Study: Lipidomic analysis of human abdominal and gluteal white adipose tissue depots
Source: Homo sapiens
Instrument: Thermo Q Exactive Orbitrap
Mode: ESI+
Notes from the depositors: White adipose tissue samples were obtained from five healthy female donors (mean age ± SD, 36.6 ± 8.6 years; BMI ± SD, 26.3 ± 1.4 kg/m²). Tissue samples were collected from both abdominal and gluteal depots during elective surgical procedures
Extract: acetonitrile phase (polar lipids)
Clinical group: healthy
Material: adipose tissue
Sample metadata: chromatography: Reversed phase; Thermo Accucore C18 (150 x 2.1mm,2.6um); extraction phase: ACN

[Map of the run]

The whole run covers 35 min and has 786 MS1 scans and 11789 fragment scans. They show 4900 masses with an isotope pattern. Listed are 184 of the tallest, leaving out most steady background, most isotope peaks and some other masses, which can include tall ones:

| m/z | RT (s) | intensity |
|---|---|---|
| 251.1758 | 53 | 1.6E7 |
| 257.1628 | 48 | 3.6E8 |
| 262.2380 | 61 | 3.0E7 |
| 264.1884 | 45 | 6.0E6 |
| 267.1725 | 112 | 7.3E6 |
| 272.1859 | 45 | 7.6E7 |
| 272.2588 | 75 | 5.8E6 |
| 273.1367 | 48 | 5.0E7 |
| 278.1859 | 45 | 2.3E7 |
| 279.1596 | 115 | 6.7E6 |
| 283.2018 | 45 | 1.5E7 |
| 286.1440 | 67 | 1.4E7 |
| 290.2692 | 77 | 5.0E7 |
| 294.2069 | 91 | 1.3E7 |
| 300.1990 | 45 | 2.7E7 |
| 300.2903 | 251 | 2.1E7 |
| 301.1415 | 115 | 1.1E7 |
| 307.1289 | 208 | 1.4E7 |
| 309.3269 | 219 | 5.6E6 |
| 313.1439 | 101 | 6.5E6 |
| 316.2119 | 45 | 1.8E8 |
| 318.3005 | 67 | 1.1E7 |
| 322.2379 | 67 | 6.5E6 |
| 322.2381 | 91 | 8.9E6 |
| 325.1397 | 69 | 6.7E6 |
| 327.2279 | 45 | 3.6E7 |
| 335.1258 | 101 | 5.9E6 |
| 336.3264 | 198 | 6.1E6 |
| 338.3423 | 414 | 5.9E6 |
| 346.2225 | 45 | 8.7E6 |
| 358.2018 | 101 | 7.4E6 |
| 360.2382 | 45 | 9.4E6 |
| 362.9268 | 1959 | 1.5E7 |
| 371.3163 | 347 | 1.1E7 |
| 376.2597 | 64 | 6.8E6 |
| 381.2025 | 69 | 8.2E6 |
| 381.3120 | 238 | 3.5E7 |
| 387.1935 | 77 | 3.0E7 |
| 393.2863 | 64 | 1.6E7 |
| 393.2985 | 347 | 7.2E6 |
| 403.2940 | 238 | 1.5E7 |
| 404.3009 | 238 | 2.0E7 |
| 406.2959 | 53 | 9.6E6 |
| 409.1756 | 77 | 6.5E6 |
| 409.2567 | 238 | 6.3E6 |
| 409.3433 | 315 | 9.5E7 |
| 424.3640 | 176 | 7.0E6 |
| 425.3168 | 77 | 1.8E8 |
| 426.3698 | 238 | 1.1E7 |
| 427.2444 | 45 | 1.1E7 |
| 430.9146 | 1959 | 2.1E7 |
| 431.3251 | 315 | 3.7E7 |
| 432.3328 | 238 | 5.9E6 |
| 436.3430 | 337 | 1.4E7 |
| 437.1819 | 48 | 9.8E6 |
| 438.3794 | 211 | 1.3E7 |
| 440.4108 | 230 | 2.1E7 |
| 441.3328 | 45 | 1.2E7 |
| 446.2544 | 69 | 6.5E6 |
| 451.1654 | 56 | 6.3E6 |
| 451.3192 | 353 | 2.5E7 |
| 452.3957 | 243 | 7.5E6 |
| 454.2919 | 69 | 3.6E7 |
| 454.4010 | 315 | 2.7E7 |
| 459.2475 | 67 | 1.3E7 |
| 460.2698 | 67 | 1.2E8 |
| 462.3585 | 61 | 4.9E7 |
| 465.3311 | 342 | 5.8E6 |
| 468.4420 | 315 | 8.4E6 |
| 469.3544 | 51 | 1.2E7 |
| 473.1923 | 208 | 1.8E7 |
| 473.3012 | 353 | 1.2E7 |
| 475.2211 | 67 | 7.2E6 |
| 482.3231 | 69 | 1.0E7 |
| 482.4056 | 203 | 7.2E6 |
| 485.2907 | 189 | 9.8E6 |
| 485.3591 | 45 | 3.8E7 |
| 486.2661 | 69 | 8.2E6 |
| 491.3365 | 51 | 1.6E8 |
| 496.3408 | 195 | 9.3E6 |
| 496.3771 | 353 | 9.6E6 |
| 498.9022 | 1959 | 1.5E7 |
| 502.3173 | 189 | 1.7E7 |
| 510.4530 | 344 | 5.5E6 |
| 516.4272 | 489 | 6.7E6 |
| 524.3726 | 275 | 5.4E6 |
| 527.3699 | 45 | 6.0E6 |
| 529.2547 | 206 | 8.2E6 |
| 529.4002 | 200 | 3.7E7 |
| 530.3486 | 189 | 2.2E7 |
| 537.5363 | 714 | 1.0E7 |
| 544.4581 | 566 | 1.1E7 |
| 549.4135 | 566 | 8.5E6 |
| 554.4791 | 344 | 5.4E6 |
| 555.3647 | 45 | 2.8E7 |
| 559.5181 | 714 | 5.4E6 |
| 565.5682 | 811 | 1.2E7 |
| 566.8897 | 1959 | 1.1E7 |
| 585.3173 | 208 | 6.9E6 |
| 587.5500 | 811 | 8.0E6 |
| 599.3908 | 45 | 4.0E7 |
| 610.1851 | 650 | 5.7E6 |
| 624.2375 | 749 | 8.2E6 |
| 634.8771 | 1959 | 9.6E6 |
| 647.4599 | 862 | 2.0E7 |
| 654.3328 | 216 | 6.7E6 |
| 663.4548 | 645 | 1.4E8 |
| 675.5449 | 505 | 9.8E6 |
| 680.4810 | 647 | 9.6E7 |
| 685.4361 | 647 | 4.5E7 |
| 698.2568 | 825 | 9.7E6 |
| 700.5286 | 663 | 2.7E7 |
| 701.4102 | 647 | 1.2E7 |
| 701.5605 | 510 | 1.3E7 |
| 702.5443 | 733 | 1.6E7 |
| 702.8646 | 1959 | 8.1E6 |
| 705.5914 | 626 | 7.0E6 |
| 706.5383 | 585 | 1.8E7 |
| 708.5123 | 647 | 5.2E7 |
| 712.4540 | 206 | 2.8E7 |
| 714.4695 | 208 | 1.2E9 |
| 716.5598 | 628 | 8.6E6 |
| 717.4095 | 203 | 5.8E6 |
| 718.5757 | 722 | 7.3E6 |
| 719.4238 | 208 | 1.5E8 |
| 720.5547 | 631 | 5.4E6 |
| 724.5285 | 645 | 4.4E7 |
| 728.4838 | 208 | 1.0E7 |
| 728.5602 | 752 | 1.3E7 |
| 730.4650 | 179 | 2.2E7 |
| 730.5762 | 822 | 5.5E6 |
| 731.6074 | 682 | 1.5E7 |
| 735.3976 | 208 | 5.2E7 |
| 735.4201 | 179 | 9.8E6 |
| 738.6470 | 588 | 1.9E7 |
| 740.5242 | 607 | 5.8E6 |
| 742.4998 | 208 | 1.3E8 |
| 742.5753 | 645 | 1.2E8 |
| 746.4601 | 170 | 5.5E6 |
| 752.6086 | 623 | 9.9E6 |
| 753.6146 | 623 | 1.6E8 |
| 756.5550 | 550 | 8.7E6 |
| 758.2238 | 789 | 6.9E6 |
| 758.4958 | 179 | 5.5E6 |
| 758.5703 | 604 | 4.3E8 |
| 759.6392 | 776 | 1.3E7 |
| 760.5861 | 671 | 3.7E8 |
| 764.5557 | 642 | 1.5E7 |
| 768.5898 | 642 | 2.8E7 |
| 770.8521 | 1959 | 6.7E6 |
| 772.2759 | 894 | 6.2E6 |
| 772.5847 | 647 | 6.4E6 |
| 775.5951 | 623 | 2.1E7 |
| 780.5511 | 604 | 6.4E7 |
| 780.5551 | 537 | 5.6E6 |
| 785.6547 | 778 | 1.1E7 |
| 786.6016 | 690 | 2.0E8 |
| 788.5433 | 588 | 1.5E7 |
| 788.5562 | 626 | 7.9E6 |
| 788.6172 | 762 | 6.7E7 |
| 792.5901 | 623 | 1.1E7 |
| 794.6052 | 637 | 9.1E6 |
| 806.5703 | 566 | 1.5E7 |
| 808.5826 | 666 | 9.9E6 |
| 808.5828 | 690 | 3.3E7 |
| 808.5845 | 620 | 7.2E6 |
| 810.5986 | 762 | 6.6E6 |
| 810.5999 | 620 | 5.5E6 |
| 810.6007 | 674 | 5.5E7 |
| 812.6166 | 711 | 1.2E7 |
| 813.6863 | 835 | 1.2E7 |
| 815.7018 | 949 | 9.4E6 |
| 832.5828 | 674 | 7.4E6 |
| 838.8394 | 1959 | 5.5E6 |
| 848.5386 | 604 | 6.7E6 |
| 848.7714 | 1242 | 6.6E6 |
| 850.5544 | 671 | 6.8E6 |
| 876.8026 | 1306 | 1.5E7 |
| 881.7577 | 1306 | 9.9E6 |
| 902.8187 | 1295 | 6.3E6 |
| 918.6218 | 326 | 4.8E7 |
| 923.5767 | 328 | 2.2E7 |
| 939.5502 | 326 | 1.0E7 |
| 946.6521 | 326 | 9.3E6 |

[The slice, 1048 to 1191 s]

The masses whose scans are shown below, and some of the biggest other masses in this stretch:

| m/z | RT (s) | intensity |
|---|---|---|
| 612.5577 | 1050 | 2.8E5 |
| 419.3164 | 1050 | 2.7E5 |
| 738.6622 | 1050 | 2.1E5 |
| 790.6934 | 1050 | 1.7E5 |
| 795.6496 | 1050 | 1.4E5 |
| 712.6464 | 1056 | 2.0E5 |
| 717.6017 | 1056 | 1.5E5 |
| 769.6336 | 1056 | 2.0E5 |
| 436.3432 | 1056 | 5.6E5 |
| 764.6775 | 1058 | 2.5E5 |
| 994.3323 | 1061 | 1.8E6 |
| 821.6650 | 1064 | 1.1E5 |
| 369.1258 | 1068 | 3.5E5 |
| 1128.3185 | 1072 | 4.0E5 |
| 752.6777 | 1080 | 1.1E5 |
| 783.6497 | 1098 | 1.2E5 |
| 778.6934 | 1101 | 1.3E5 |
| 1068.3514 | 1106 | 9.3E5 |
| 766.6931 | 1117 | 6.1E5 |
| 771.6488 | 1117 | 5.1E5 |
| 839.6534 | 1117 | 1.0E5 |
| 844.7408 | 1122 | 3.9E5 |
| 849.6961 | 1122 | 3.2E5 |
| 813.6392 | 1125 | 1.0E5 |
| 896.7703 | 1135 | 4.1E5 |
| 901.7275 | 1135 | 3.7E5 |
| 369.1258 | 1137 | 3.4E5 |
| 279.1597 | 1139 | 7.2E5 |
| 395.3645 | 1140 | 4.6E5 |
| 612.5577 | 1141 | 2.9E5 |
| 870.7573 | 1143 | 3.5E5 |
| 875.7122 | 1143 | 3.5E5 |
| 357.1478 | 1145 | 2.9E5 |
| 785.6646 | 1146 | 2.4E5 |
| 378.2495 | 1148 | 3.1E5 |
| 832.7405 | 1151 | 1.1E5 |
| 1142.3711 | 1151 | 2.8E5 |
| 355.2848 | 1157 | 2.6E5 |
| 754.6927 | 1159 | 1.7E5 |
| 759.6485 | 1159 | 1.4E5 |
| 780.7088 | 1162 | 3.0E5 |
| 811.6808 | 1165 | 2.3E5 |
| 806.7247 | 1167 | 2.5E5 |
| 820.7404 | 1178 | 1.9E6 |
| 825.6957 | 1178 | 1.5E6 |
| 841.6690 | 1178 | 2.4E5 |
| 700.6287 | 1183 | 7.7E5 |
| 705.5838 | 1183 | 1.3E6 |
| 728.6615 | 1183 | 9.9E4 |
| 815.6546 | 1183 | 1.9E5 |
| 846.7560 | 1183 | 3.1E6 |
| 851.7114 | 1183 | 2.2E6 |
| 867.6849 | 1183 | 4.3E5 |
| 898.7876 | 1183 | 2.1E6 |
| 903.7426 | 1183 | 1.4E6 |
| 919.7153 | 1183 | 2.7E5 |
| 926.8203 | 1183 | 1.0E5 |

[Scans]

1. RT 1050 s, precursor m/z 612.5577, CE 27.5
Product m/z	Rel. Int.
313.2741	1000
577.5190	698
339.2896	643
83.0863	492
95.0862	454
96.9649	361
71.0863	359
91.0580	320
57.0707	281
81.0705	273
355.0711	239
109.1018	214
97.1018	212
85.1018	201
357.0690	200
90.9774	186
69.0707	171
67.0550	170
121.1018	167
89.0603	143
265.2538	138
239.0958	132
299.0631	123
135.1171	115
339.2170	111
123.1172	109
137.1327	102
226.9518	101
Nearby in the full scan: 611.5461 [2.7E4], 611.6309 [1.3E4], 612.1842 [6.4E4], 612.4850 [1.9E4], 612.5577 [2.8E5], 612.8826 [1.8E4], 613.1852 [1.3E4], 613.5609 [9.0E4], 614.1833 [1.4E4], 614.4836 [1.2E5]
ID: diacylglycerol; DG 16:0_18:1; C37H70O5; [M+NH4]+.
Annotated peaks:
  m/z 57.0707 C4H9+
  m/z 67.0550 C5H7+
  m/z 69.0707 C5H9+
  m/z 71.0863 C5H11+
  m/z 81.0705 C6H9+
  m/z 83.0863 C6H11+
  m/z 85.1018 C6H13+
  m/z 95.0862 C7H11+
  m/z 97.1018 C7H13+
  m/z 109.1018 C8H13+
  m/z 121.1018 C9H13+
  m/z 123.1172 C9H15+
  m/z 135.1171 C10H15+
  m/z 137.1327 C10H17+
  m/z 265.2538 C18H33O+
  m/z 313.2741 C19H37O3+

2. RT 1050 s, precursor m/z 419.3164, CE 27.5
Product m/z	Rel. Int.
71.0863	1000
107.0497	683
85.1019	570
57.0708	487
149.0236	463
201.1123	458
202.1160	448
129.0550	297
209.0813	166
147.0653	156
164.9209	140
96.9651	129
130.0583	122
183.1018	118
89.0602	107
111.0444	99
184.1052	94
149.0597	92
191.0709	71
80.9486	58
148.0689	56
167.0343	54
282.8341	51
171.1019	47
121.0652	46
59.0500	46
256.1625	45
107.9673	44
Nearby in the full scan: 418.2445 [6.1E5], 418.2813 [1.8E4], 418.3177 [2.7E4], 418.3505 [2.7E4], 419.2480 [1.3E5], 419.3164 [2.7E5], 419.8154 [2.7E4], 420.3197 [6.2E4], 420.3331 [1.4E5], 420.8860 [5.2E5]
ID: Ion C26H43O4+, likely [M+H]+ of C26H42O4; structure open.
Structure candidates for C26H42O4 [M+H]+, most likely first:
  Diisononyl phthalate, CC(C)CCCCCCOC(=O)c1ccccc1C(=O)OCCCCCCC(C)C 21%
  Bis(3,5,5-trimethylhexyl) phthalate, CC(CCOC(=O)c1ccccc1C(=O)OCCC(C)CC(C)(C)C)CC(C)(C)C 7%
  Dinonyl phthalate, CCCCCCCCCOC(=O)c1ccccc1C(=O)OCCCCCCCCC 5%
  bis(4,6-dimethylheptyl) benzene-1,2-dicarboxylate, CC(C)CC(C)CCCOC(=O)c1ccccc1C(=O)OCCCC(C)CC(C)C 3%
  something else 64%
Annotated peaks:
  m/z 57.0708 C4H9+
  m/z 59.0500 C3H7O+
  m/z 71.0863 C5H11+
  m/z 85.1019 C6H13+
  m/z 107.0497 C7H7O+
  m/z 111.0444 C6H7O2+
  m/z 121.0652 C8H9O+
  m/z 129.0550 C6H9O3+
  m/z 147.0653 C6H11O4+
  m/z 149.0236 C8H5O3+
  m/z 149.0597 C9H9O2+
  m/z 167.0343 C8H7O4+
  m/z 171.1019 C9H15O3+
  m/z 183.1018 C10H15O3+
  m/z 191.0709 C11H11O3+
  m/z 201.1123 C10H17O4+
  m/z 209.0813 C11H13O4+

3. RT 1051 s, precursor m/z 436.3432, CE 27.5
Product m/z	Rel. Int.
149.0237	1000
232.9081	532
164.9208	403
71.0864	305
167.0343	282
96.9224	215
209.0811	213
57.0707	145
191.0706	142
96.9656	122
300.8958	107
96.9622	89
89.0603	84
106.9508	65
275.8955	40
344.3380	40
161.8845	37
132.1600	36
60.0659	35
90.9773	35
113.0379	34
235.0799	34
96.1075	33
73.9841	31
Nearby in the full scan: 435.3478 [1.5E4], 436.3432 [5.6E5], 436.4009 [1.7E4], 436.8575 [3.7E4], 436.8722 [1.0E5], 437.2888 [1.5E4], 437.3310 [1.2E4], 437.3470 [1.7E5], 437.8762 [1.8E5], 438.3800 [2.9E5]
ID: Ion formula C26H46NO4+; adduct and structure open. Another ion of the same compound would help confirm this.
Annotated peaks:
  m/z 57.0707 C4H9+
  m/z 71.0864 C5H11+
  m/z 149.0237 C8H5O3+
  m/z 167.0343 C8H7O4+
  m/z 191.0706 C11H11O3+
  m/z 209.0811 C11H13O4+

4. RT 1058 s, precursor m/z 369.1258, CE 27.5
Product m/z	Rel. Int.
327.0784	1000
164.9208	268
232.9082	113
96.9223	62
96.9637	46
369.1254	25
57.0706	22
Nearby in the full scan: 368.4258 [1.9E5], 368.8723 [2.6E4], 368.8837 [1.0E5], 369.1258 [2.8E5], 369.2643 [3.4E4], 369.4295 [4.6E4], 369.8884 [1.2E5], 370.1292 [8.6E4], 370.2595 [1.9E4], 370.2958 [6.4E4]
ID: Ion C21H22O4P+, likely [M+H]+ of C21H21O4P; structure open.

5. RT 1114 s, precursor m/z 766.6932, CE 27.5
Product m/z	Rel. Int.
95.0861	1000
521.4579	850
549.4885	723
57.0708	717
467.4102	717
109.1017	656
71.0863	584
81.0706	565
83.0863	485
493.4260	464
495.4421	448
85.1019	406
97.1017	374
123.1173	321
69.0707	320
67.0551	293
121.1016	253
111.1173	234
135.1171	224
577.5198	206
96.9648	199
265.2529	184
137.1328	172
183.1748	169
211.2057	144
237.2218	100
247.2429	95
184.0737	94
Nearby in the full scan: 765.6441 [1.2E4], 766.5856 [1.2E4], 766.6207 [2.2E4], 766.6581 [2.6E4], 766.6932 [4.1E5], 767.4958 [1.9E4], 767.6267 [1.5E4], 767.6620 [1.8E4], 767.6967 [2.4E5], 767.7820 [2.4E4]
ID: triacylglycerol; TG 44:1; C47H88O6; [M+NH4]+. Sum composition; the individual chains are not resolved.
Annotated peaks:
  m/z 57.0708 C4H9+
  m/z 67.0551 C5H7+
  m/z 69.0707 C5H9+
  m/z 71.0863 C5H11+
  m/z 81.0706 C6H9+
  m/z 83.0863 C6H11+
  m/z 85.1019 C6H13+
  m/z 95.0861 C7H11+
  m/z 97.1017 C7H13+
  m/z 109.1017 C8H13+
  m/z 111.1173 C8H15+
  m/z 121.1016 C9H13+
  m/z 123.1173 C9H15+
  m/z 135.1171 C10H15+
  m/z 137.1328 C10H17+
  m/z 183.1748 C12H23O+
  m/z 211.2057 C14H27O+
  m/z 237.2218 C16H29O+
  m/z 247.2429 C18H31+
  m/z 265.2529 C18H33O+
  m/z 467.4102 C29H55O4+
  m/z 493.4260 C31H57O4+
  m/z 495.4421 C31H59O4+
  m/z 521.4579 C33H61O4+
  m/z 549.4885 C35H65O4+
  m/z 577.5198 C37H69O4+

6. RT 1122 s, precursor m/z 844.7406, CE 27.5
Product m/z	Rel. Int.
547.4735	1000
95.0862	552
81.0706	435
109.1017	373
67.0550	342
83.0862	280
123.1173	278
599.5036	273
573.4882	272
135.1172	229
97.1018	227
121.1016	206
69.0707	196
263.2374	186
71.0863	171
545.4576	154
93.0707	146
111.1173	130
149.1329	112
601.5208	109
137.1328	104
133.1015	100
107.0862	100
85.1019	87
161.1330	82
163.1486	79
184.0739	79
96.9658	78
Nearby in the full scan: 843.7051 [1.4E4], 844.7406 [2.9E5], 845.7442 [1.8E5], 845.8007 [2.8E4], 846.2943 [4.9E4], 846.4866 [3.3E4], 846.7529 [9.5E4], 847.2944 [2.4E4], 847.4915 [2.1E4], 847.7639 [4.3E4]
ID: [M+NH4]+ of TG 50:4, C53H94O6 (rule-based lipid annotation). Sum composition; the individual chains are not resolved.
Annotated peaks:
  m/z 67.0550 C5H7+
  m/z 69.0707 C5H9+
  m/z 71.0863 C5H11+
  m/z 81.0706 C6H9+
  m/z 83.0862 C6H11+
  m/z 85.1019 C6H13+
  m/z 93.0707 C7H9+
  m/z 95.0862 C7H11+
  m/z 97.1018 C7H13+
  m/z 107.0862 C8H11+
  m/z 109.1017 C8H13+
  m/z 111.1173 C8H15+
  m/z 121.1016 C9H13+
  m/z 123.1173 C9H15+
  m/z 133.1015 C10H13+
  m/z 135.1172 C10H15+
  m/z 137.1328 C10H17+
  m/z 149.1329 C11H17+
  m/z 161.1330 C12H17+
  m/z 163.1486 C12H19+
  m/z 263.2374 C18H31O+
  m/z 545.4576 C35H61O4+
  m/z 547.4735 C35H63O4+
  m/z 601.5208 C39H69O4+

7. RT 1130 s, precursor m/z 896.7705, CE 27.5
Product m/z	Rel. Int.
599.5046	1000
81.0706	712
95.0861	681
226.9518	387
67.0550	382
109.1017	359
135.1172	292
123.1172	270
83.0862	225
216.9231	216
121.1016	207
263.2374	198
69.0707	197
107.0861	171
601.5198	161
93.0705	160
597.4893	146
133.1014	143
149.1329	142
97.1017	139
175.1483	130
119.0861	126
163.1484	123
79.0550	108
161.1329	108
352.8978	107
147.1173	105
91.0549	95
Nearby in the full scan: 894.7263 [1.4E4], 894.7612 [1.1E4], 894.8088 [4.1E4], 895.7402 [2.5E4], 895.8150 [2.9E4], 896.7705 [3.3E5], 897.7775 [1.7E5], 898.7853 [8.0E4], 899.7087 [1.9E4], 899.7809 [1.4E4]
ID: [M+NH4]+ of TG 54:6, C57H98O6 (rule-based lipid annotation). Only the total of carbons and double bonds is known.
Annotated peaks:
  m/z 67.0550 C5H7+
  m/z 69.0707 C5H9+
  m/z 79.0550 C6H7+
  m/z 81.0706 C6H9+
  m/z 83.0862 C6H11+
  m/z 91.0549 C7H7+
  m/z 93.0705 C7H9+
  m/z 95.0861 C7H11+
  m/z 97.1017 C7H13+
  m/z 107.0861 C8H11+
  m/z 109.1017 C8H13+
  m/z 119.0861 C9H11+
  m/z 121.1016 C9H13+
  m/z 123.1172 C9H15+
  m/z 133.1014 C10H13+
  m/z 135.1172 C10H15+
  m/z 147.1173 C11H15+
  m/z 149.1329 C11H17+
  m/z 161.1329 C12H17+
  m/z 163.1484 C12H19+
  m/z 175.1483 C13H19+
  m/z 263.2374 C18H31O+
  m/z 597.4893 C39H65O4+
  m/z 599.5046 C39H67O4+
  m/z 601.5198 C39H69O4+

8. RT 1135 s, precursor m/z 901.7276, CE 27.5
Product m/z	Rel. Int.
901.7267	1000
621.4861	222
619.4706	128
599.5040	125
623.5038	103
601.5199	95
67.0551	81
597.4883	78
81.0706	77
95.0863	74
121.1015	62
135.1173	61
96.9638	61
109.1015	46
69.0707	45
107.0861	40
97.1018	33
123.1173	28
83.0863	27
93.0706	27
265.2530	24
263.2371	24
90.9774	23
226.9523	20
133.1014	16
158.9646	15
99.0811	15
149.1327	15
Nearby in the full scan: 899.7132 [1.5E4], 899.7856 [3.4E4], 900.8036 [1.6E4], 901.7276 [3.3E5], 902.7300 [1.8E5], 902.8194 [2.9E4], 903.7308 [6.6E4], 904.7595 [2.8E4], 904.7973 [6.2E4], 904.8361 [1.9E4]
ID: Comes out with scan 7, and the two masses fit one molecule, C57H98O6, as [M+NH4]+ there and [M+Na]+ here. So this ion is probably C57H98NaO6+.
Annotated peaks:
  m/z 67.0551 C5H7+
  m/z 69.0707 C5H9+
  m/z 81.0706 C6H9+
  m/z 83.0863 C6H11+
  m/z 93.0706 C7H9+
  m/z 95.0863 C7H11+
  m/z 97.1018 C7H13+
  m/z 99.0811 C6H11O+
  m/z 107.0861 C8H11+
  m/z 109.1015 C8H13+
  m/z 121.1015 C9H13+
  m/z 123.1173 C9H15+
  m/z 133.1014 C10H13+
  m/z 135.1173 C10H15+
  m/z 149.1327 C11H17+
  m/z 265.2530 C18H33O+
  m/z 597.4883 C37H66NaO4+
  m/z 599.5040 C37H68NaO4+
  m/z 619.4706 C39H64NaO4+
  m/z 621.4861 C39H66NaO4+
  m/z 623.5038 C39H68NaO4+
  m/z 901.7267 C57H98NaO6+ (precursor)

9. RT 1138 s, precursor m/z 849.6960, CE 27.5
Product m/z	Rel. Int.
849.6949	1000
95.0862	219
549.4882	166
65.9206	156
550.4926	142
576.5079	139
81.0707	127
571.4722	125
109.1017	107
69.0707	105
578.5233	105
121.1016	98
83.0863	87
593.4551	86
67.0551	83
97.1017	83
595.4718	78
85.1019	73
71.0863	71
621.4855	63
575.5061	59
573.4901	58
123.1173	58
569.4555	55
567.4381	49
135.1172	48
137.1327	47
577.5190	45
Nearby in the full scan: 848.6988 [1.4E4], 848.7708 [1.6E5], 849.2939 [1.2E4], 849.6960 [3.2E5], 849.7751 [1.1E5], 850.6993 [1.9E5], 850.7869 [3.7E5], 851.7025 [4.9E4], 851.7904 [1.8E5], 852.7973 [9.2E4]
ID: This mass peaks at the same time as that of scan 6, and the two masses fit one molecule, C53H94O6, as [M+NH4]+ there and [M+Na]+ here. That would make the ion C53H94NaO6+.
Annotated peaks:
  m/z 67.0551 C5H7+
  m/z 69.0707 C5H9+
  m/z 71.0863 C5H11+
  m/z 81.0707 C6H9+
  m/z 83.0863 C6H11+
  m/z 85.1019 C6H13+
  m/z 95.0862 C7H11+
  m/z 97.1017 C7H13+
  m/z 109.1017 C8H13+
  m/z 121.1016 C9H13+
  m/z 123.1173 C9H15+
  m/z 135.1172 C10H15+
  m/z 137.1327 C10H17+
  m/z 549.4882 C33H66NaO4+
  m/z 569.4555 C35H62NaO4+
  m/z 571.4722 C35H64NaO4+
  m/z 573.4901 C37H65O4+
  m/z 575.5061 C37H67O4+
  m/z 577.5190 C35H70NaO4+
  m/z 593.4551 C37H62NaO4+
  m/z 595.4718 C37H64NaO4+
  m/z 849.6949 C53H94NaO6+ (precursor)

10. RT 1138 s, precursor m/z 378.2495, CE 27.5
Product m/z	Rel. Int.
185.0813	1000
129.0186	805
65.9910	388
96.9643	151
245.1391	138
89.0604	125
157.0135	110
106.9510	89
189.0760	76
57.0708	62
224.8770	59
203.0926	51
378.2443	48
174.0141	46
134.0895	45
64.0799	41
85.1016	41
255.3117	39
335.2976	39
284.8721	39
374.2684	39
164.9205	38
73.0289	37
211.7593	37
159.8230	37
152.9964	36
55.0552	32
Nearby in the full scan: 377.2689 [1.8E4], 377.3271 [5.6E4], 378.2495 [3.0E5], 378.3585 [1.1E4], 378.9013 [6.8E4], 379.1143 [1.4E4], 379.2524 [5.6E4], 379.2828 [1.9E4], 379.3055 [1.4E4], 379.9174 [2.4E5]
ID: [M+NH4]+ of C18H32O7; best candidate, uncertain: Tributyl citrate, CCCCOC(=O)CC(O)(CC(=O)OCCCC)C(=O)OCCCC. Likely class: Carboxylic acids and derivatives.
Structure candidates for C18H32O7 [M+NH4]+, most likely first:
  Tributyl citrate, CCCCOC(=O)CC(O)(CC(=O)OCCCC)C(=O)OCCCC 70%
  tris(2-methylpropyl) 2-hydroxypropane-1,2,3-tricarboxylate, CC(C)COC(=O)CC(O)(CC(=O)OCC(C)C)C(=O)OCC(C)C 5%
  dibutyl 2-(1-butylperoxyethenyl)-2-hydroxybutanedioate, C=C(OOCCCC)C(O)(CC(=O)OCCCC)C(=O)OCCCC 3%
  something else 22%
Annotated peaks:
  m/z 57.0708 C4H9+
  m/z 85.1016 C6H13+
  m/z 89.0604 C4H9O2+
  m/z 129.0186 C5H5O4+
  m/z 157.0135 C6H5O5+
  m/z 185.0813 C9H13O4+
  m/z 189.0760 C8H13O5+
  m/z 203.0926 C9H15O5+
  m/z 245.1391 C12H21O5+

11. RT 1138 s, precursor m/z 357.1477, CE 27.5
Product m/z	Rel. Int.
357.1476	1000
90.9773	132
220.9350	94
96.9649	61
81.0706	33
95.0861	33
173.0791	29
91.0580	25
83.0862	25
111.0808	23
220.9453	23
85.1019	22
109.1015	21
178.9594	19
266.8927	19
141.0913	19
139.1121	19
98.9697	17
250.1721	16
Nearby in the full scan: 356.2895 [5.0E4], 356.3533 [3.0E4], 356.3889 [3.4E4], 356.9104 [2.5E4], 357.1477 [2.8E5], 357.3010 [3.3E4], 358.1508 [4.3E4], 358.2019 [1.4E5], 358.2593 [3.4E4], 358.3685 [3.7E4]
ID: Fragments with one fitting formula: 141.0913 C8H13O2+, 139.1121 C9H15O+, 111.0808 C7H11O+, 109.1015 C8H13+, 95.0861 C7H11+, 85.1019 C6H13+, 83.0862 C6H11+, 81.0706 C6H9+.

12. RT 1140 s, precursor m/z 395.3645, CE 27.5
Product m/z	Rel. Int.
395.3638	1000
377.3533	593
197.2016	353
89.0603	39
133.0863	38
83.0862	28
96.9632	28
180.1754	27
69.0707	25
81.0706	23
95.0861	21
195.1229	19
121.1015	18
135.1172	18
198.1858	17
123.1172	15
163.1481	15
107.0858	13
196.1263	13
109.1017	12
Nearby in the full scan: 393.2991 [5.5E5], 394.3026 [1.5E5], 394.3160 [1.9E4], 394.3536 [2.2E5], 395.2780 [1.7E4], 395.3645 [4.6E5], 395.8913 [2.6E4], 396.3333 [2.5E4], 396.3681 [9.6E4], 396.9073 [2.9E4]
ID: Best ion formula, uncertain: C24H47N2O2+.
Annotated peaks:
  m/z 69.0707 C5H9+
  m/z 83.0862 C6H11+
  m/z 180.1754 C12H22N+
  m/z 197.2016 C12H25N2+
  m/z 377.3533 C24H45N2O+
  m/z 395.3638 C24H47N2O2+ (precursor)

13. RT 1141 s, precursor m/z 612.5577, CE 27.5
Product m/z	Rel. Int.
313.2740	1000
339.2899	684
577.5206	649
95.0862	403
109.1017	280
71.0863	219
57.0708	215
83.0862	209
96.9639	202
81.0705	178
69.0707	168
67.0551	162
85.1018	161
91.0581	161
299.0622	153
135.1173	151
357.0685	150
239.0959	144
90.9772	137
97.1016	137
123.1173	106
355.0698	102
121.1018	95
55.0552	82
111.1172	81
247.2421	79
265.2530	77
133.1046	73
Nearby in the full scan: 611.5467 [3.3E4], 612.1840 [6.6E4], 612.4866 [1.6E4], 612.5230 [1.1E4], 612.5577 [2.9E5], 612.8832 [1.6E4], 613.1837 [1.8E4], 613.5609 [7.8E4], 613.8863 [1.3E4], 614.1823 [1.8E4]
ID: The fragments point to diacylglycerol: DG 16:0_18:1, C37H70O5, [M+NH4]+. Chain lengths come from the fragments; sn-positions and double-bond positions are open.
Annotated peaks:
  m/z 55.0552 C4H7+
  m/z 57.0708 C4H9+
  m/z 67.0551 C5H7+
  m/z 69.0707 C5H9+
  m/z 71.0863 C5H11+
  m/z 81.0705 C6H9+
  m/z 83.0862 C6H11+
  m/z 85.1018 C6H13+
  m/z 95.0862 C7H11+
  m/z 97.1016 C7H13+
  m/z 109.1017 C8H13+
  m/z 111.1172 C8H15+
  m/z 121.1018 C9H13+
  m/z 123.1173 C9H15+
  m/z 135.1173 C10H15+
  m/z 247.2421 C18H31+
  m/z 265.2530 C18H33O+
  m/z 339.2899 C21H39O3+
  m/z 577.5206 C37H69O4+

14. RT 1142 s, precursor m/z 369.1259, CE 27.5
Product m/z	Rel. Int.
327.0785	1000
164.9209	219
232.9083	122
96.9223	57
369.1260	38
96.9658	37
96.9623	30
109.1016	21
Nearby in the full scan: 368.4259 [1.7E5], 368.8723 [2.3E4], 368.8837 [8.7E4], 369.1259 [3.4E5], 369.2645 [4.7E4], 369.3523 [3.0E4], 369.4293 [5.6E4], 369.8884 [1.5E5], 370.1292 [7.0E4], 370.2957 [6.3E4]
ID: Ion C21H22O4P+, likely [M+H]+ of C21H21O4P; structure open. Likely class: Organic phosphoric acids and derivatives.
Structure candidates for C21H21O4P [M+H]+, most likely first:
  2-Isopropylphenyl diphenyl phosphate, CC(C)c1ccccc1OP(=O)(Oc1ccccc1)Oc1ccccc1 24%
  diphenyl (4-propan-2-ylphenyl) phosphate, CC(C)c1ccc(OP(=O)(Oc2ccccc2)Oc2ccccc2)cc1 7%
  something else 69%
Annotated peaks:
  m/z 327.0785 C18H16O4P+
  m/z 369.1260 C21H22O4P+ (precursor)

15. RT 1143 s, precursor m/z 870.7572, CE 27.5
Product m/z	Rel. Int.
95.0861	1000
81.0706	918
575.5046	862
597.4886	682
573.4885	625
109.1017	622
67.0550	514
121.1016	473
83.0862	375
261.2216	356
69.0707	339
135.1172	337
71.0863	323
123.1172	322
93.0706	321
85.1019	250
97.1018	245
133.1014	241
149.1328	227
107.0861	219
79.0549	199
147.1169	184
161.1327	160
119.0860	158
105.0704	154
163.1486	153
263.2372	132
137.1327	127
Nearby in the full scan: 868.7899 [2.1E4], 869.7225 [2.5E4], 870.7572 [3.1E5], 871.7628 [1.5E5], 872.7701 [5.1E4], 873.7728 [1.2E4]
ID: Lipid: TG 52:5 (C55H96O6, [M+NH4]+).
Annotated peaks:
  m/z 67.0550 C5H7+
  m/z 69.0707 C5H9+
  m/z 71.0863 C5H11+
  m/z 79.0549 C6H7+
  m/z 81.0706 C6H9+
  m/z 83.0862 C6H11+
  m/z 85.1019 C6H13+
  m/z 93.0706 C7H9+
  m/z 95.0861 C7H11+
  m/z 97.1018 C7H13+
  m/z 105.0704 C8H9+
  m/z 107.0861 C8H11+
  m/z 109.1017 C8H13+
  m/z 119.0860 C9H11+
  m/z 121.1016 C9H13+
  m/z 123.1172 C9H15+
  m/z 133.1014 C10H13+
  m/z 135.1172 C10H15+
  m/z 137.1327 C10H17+
  m/z 147.1169 C11H15+
  m/z 149.1328 C11H17+
  m/z 161.1327 C12H17+
  m/z 163.1486 C12H19+
  m/z 261.2216 C18H29O+
  m/z 263.2372 C18H31O+
  m/z 573.4885 C37H65O4+
  m/z 575.5046 C37H67O4+
  m/z 597.4886 C39H65O4+

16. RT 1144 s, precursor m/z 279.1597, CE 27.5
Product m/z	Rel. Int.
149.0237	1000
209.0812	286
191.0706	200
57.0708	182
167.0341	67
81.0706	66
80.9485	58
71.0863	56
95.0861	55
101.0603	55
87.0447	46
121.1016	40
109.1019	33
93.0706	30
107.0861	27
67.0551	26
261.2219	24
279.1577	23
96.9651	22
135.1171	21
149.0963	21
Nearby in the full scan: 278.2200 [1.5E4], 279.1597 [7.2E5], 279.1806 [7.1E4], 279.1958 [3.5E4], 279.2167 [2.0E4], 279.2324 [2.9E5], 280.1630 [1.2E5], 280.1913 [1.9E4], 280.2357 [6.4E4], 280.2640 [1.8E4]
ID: Ion C16H23O4+, likely [M+H]+ of C16H22O4; structure open. Likely class: Benzene and substituted derivatives.
Structure candidates for C16H22O4 [M+H]+, most likely first:
  2-O-pentan-2-yl 1-O-propyl benzene-1,2-dicarboxylate, CCCOC(=O)c1ccccc1C(=O)OC(C)CCC 6%
  Dibutyl phthalate, CCCCOC(=O)c1ccccc1C(=O)OCCCC 4%
  Diisobutyl phthalate, CC(C)COC(=O)c1ccccc1C(=O)OCC(C)C 3%
  something else 87%
Annotated peaks:
  m/z 57.0708 C4H9+
  m/z 71.0863 C5H11+
  m/z 81.0706 C6H9+
  m/z 87.0447 C4H7O2+
  m/z 95.0861 C7H11+
  m/z 101.0603 C5H9O2+
  m/z 149.0237 C8H5O3+
  m/z 167.0341 C8H7O4+
  m/z 191.0706 C11H11O3+
  m/z 209.0812 C11H13O4+
  m/z 279.1577 C16H23O4+ (precursor)

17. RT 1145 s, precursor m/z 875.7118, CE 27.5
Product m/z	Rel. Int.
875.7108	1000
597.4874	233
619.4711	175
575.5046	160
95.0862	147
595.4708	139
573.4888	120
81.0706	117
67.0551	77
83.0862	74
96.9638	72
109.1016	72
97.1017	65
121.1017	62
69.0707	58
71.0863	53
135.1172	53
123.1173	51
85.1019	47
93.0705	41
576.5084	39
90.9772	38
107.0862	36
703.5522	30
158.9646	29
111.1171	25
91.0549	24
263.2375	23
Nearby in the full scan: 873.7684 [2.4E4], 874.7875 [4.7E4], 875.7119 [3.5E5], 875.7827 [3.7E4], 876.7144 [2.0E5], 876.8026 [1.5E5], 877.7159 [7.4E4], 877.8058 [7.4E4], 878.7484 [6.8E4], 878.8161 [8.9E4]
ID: Elutes with scan 15, and the two masses fit one molecule, C55H96O6, as [M+NH4]+ there and [M+Na]+ here. That would make the ion C55H96NaO6+.
Annotated peaks:
  m/z 67.0551 C5H7+
  m/z 69.0707 C5H9+
  m/z 71.0863 C5H11+
  m/z 81.0706 C6H9+
  m/z 83.0862 C6H11+
  m/z 85.1019 C6H13+
  m/z 91.0549 C7H7+
  m/z 93.0705 C7H9+
  m/z 95.0862 C7H11+
  m/z 97.1017 C7H13+
  m/z 107.0862 C8H11+
  m/z 109.1016 C8H13+
  m/z 111.1171 C8H15+
  m/z 121.1017 C9H13+
  m/z 123.1173 C9H15+
  m/z 135.1172 C10H15+
  m/z 263.2375 C18H31O+
  m/z 595.4708 C37H64NaO4+
  m/z 597.4874 C37H66NaO4+
  m/z 619.4711 C39H64NaO4+
  m/z 875.7108 C55H96NaO6+ (precursor)

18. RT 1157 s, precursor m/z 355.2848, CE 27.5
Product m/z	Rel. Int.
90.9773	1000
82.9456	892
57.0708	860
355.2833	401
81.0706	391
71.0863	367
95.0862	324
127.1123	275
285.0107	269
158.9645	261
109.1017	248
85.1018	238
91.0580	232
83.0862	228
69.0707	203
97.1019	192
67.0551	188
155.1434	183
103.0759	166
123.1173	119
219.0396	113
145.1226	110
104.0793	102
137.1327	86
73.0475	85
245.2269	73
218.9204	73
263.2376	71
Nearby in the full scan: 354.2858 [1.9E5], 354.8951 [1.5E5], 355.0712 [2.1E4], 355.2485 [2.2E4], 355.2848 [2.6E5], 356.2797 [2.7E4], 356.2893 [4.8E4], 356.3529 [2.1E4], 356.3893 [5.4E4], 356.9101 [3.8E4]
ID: Ion formula C21H39O4+; adduct and structure open. Possibly formed in the source.
Annotated peaks:
  m/z 57.0708 C4H9+
  m/z 67.0551 C5H7+
  m/z 69.0707 C5H9+
  m/z 71.0863 C5H11+
  m/z 81.0706 C6H9+
  m/z 83.0862 C6H11+
  m/z 85.1018 C6H13+
  m/z 95.0862 C7H11+
  m/z 97.1019 C7H13+
  m/z 103.0759 C5H11O2+
  m/z 109.1017 C8H13+
  m/z 123.1173 C9H15+
  m/z 127.1123 C8H15O+
  m/z 137.1327 C10H17+
  m/z 145.1226 C8H17O2+
  m/z 155.1434 C10H19O+
  m/z 245.2269 C18H29+
  m/z 263.2376 C18H31O+
  m/z 355.2833 C21H39O4+ (precursor)

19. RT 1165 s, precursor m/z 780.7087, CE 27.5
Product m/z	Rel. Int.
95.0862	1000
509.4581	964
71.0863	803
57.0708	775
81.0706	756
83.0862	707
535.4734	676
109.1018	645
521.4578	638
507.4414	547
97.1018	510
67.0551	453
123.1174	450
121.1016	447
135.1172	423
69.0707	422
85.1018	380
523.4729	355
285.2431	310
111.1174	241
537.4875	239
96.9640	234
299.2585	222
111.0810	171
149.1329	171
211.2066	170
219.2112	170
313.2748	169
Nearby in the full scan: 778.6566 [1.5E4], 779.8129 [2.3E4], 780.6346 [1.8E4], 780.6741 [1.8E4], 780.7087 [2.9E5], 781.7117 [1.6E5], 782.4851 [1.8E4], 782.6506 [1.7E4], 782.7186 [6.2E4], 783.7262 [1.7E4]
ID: Level 3: TG 45:1 | C48H90O6 | [M+NH4]+.
Annotated peaks:
  m/z 57.0708 C4H9+
  m/z 67.0551 C5H7+
  m/z 69.0707 C5H9+
  m/z 71.0863 C5H11+
  m/z 81.0706 C6H9+
  m/z 83.0862 C6H11+
  m/z 85.1018 C6H13+
  m/z 95.0862 C7H11+
  m/z 97.1018 C7H13+
  m/z 109.1018 C8H13+
  m/z 111.0810 C7H11O+
  m/z 111.1174 C8H15+
  m/z 121.1016 C9H13+
  m/z 123.1174 C9H15+
  m/z 135.1172 C10H15+
  m/z 149.1329 C11H17+
  m/z 211.2066 C14H27O+
  m/z 219.2112 C16H27+
  m/z 285.2431 C17H33O3+
  m/z 299.2585 C18H35O3+
  m/z 313.2748 C19H37O3+
  m/z 507.4414 C32H59O4+
  m/z 509.4581 C32H61O4+
  m/z 521.4578 C33H61O4+
  m/z 523.4729 C33H63O4+
  m/z 535.4734 C34H63O4+

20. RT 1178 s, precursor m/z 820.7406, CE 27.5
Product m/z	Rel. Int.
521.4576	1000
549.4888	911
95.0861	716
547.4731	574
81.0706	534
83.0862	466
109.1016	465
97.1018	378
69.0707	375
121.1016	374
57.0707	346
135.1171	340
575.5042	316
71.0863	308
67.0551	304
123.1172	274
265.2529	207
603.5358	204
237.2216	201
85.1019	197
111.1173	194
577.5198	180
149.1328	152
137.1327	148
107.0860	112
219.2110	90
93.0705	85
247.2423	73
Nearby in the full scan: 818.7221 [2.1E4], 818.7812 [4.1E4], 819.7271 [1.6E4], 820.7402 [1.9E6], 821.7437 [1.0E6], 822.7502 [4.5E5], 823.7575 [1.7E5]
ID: Lipid: TG 48:2 (C51H94O6, [M+NH4]+). Only the total of carbons and double bonds is known.
Annotated peaks:
  m/z 57.0707 C4H9+
  m/z 67.0551 C5H7+
  m/z 69.0707 C5H9+
  m/z 71.0863 C5H11+
  m/z 81.0706 C6H9+
  m/z 83.0862 C6H11+
  m/z 85.1019 C6H13+
  m/z 93.0705 C7H9+
  m/z 95.0861 C7H11+
  m/z 97.1018 C7H13+
  m/z 107.0860 C8H11+
  m/z 109.1016 C8H13+
  m/z 111.1173 C8H15+
  m/z 121.1016 C9H13+
  m/z 123.1172 C9H15+
  m/z 135.1171 C10H15+
  m/z 137.1327 C10H17+
  m/z 149.1328 C11H17+
  m/z 219.2110 C16H27+
  m/z 237.2216 C16H29O+
  m/z 247.2423 C18H31+
  m/z 265.2529 C18H33O+
  m/z 521.4576 C33H61O4+
  m/z 547.4731 C35H63O4+
  m/z 549.4888 C35H65O4+
  m/z 575.5042 C37H67O4+
  m/z 577.5198 C37H69O4+
  m/z 603.5358 C39H71O4+

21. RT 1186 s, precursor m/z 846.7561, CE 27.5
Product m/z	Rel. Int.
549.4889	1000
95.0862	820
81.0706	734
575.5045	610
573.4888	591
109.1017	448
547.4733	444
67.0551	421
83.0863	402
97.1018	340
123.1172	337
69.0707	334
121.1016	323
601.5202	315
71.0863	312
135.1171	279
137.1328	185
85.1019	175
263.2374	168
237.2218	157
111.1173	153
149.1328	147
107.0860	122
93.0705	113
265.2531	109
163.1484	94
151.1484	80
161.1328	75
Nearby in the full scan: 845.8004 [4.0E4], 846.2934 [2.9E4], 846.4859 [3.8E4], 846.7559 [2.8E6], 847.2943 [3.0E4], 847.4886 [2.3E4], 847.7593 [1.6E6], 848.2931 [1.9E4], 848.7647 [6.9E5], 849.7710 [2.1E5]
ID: Level 3: TG 50:3 | C53H96O6 | [M+NH4]+.
Annotated peaks:
  m/z 67.0551 C5H7+
  m/z 69.0707 C5H9+
  m/z 71.0863 C5H11+
  m/z 81.0706 C6H9+
  m/z 83.0863 C6H11+
  m/z 85.1019 C6H13+
  m/z 93.0705 C7H9+
  m/z 95.0862 C7H11+
  m/z 97.1018 C7H13+
  m/z 107.0860 C8H11+
  m/z 109.1017 C8H13+
  m/z 111.1173 C8H15+
  m/z 121.1016 C9H13+
  m/z 123.1172 C9H15+
  m/z 135.1171 C10H15+
  m/z 137.1328 C10H17+
  m/z 149.1328 C11H17+
  m/z 151.1484 C11H19+
  m/z 161.1328 C12H17+
  m/z 163.1484 C12H19+
  m/z 237.2218 C16H29O+
  m/z 263.2374 C18H31O+
  m/z 265.2531 C18H33O+
  m/z 547.4733 C35H63O4+
  m/z 549.4889 C35H65O4+
  m/z 573.4888 C37H65O4+
  m/z 575.5045 C37H67O4+
  m/z 601.5202 C39H69O4+

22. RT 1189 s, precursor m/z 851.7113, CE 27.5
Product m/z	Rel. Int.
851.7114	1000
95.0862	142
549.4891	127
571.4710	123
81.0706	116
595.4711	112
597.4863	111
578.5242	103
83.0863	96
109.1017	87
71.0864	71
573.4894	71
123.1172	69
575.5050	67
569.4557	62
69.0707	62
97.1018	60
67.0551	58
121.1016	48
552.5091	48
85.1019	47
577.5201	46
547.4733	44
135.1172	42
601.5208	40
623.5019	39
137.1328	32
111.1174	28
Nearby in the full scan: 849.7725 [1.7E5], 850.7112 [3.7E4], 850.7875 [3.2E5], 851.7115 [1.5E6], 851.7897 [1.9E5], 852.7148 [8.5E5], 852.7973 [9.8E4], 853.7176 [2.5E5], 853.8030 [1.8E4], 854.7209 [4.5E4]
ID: Appears at about the same time as scan 21, and together they fit one molecule, C53H96O6, as [M+NH4]+ there and [M+Na]+ here. So this ion is probably C53H96NaO6+.
Annotated peaks:
  m/z 67.0551 C5H7+
  m/z 69.0707 C5H9+
  m/z 71.0864 C5H11+
  m/z 81.0706 C6H9+
  m/z 83.0863 C6H11+
  m/z 85.1019 C6H13+
  m/z 95.0862 C7H11+
  m/z 97.1018 C7H13+
  m/z 109.1017 C8H13+
  m/z 111.1174 C8H15+
  m/z 121.1016 C9H13+
  m/z 123.1172 C9H15+
  m/z 135.1172 C10H15+
  m/z 137.1328 C10H17+
  m/z 569.4557 C35H62NaO4+
  m/z 571.4710 C35H64NaO4+
  m/z 595.4711 C37H64NaO4+
  m/z 597.4863 C37H66NaO4+
  m/z 623.5019 C39H68NaO4+
  m/z 851.7114 C53H96NaO6+ (precursor)

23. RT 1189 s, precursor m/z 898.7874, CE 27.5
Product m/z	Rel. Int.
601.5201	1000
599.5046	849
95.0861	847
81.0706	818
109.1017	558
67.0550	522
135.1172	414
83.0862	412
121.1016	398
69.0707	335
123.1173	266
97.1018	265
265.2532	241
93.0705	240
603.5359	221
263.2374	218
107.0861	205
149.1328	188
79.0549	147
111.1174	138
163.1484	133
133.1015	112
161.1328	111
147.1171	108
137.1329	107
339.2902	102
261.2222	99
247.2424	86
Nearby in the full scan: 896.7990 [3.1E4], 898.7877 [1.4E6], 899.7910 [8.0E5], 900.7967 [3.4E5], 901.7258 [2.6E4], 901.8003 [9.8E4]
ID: Lipid: TG 54:5 (C57H100O6, [M+NH4]+).
Annotated peaks:
  m/z 67.0550 C5H7+
  m/z 69.0707 C5H9+
  m/z 79.0549 C6H7+
  m/z 81.0706 C6H9+
  m/z 83.0862 C6H11+
  m/z 93.0705 C7H9+
  m/z 95.0861 C7H11+
  m/z 97.1018 C7H13+
  m/z 107.0861 C8H11+
  m/z 109.1017 C8H13+
  m/z 111.1174 C8H15+
  m/z 121.1016 C9H13+
  m/z 123.1173 C9H15+
  m/z 133.1015 C10H13+
  m/z 135.1172 C10H15+
  m/z 137.1329 C10H17+
  m/z 147.1171 C11H15+
  m/z 149.1328 C11H17+
  m/z 161.1328 C12H17+
  m/z 163.1484 C12H19+
  m/z 247.2424 C18H31+
  m/z 261.2222 C18H29O+
  m/z 263.2374 C18H31O+
  m/z 265.2532 C18H33O+
  m/z 339.2902 C21H39O3+
  m/z 599.5046 C39H67O4+
  m/z 601.5201 C39H69O4+
  m/z 603.5359 C39H71O4+

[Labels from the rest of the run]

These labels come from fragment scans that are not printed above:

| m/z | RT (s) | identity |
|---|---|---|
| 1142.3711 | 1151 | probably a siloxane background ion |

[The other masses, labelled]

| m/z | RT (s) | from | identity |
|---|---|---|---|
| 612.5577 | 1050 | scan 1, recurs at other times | DG 16:0_18:1, C37H70O5 [M+NH4]+ (perhaps background, or a peak's tail) |
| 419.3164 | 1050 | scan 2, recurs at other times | probably C26H42O4 [M+H]+ (perhaps background, or a peak's tail) |
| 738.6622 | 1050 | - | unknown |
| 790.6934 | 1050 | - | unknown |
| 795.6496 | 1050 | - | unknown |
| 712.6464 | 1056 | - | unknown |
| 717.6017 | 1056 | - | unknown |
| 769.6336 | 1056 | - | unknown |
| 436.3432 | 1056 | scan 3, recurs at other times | probably C26H46NO4+ (perhaps background, or a peak's tail) |
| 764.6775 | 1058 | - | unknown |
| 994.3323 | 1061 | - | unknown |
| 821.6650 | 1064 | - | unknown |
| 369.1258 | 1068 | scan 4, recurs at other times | probably C21H21O4P [M+H]+ (perhaps background, or a peak's tail) |
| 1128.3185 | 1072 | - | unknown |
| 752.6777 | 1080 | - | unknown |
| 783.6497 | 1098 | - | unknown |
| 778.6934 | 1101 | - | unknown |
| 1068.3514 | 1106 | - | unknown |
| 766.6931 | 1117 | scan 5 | TG 44:1, C47H88O6 [M+NH4]+ |
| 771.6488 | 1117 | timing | probably [M+Na]+ of the molecule that gives 766.6931 (TG 44:1) |
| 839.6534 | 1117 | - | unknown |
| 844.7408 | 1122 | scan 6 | TG 50:4, C53H94O6 [M+NH4]+ |
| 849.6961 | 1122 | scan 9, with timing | probably [M+Na]+ of the molecule that gives 844.7408 (TG 50:4) |
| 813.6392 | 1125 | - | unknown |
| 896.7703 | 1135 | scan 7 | TG 54:6, C57H98O6 [M+NH4]+ |
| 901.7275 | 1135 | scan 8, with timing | probably [M+Na]+ of the molecule that gives 896.7703 (TG 54:6) |
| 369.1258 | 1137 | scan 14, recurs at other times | probably C21H21O4P [M+H]+ (perhaps background, or a peak's tail) |
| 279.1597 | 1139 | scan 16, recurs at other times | probably C16H22O4 [M+H]+ (perhaps background, or a peak's tail) |
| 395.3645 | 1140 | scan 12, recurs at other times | tentatively C24H47N2O2+ (perhaps background, or a peak's tail) |
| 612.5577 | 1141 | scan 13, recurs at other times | DG 16:0_18:1, C37H70O5 [M+NH4]+ (perhaps background, or a peak's tail) |
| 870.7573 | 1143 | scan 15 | TG 52:5, C55H96O6 [M+NH4]+ |
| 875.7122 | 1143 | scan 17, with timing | probably [M+Na]+ of the molecule that gives 870.7573 (TG 52:5) |
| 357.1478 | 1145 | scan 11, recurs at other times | unknown (perhaps background, or a peak's tail) |
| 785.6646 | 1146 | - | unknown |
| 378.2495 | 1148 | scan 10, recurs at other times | tentatively Tributyl citrate, C18H32O7 [M+NH4]+, usually a lab contaminant (perhaps background, or a peak's tail) |
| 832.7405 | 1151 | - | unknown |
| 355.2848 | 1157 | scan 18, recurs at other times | probably C21H39O4+ (perhaps background, or a peak's tail) |
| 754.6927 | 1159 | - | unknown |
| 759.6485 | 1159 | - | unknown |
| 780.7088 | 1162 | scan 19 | TG 45:1, C48H90O6 [M+NH4]+ |
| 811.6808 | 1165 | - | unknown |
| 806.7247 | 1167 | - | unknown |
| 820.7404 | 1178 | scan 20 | TG 48:2, C51H94O6 [M+NH4]+ |
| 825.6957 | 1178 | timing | probably [M+Na]+ of the molecule that gives 820.7404 (TG 48:2) |
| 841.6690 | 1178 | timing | probably [M+K]+ of the molecule that gives 820.7404 (TG 48:2) |
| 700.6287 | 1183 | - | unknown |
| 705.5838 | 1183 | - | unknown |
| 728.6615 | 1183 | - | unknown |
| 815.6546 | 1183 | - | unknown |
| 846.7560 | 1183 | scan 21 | TG 50:3, C53H96O6 [M+NH4]+ |
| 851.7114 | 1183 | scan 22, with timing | probably [M+Na]+ of the molecule that gives 846.7560 (TG 50:3) |
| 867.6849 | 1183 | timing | probably [M+K]+ of the molecule that gives 846.7560 (TG 50:3) |
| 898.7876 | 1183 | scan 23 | TG 54:5, C57H100O6 [M+NH4]+ |
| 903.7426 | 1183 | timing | probably [M+Na]+ of the molecule that gives 898.7876 (TG 54:5) |
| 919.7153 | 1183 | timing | probably [M+K]+ of the molecule that gives 898.7876 (TG 54:5) |
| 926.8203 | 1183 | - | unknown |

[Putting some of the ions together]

- At 1117 s, 2 masses probably come from one molecule, TG 44:1 (C47H88O6): 766.6931 [M+NH4]+ and 771.6488 [M+Na]+.
- At 1122 s, 2 masses probably come from one molecule, TG 50:4 (C53H94O6): 844.7408 [M+NH4]+ and 849.6961 [M+Na]+.
- At 1135 s, 2 masses probably come from one molecule, TG 54:6 (C57H98O6): 896.7703 [M+NH4]+ and 901.7275 [M+Na]+.
- At 1143 s, 2 masses probably come from one molecule, TG 52:5 (C55H96O6): 870.7573 [M+NH4]+ and 875.7122 [M+Na]+.
- At 1178 s, 3 masses probably come from one molecule, TG 48:2 (C51H94O6): 820.7404 [M+NH4]+, 825.6957 [M+Na]+ and 841.6690 [M+K]+.
- At 1183 s, 3 masses probably come from one molecule, TG 50:3 (C53H96O6): 846.7560 [M+NH4]+, 851.7114 [M+Na]+ and 867.6849 [M+K]+.
- At 1183 s, 3 masses probably come from one molecule, TG 54:5 (C57H100O6): 898.7876 [M+NH4]+, 903.7426 [M+Na]+ and 919.7153 [M+K]+.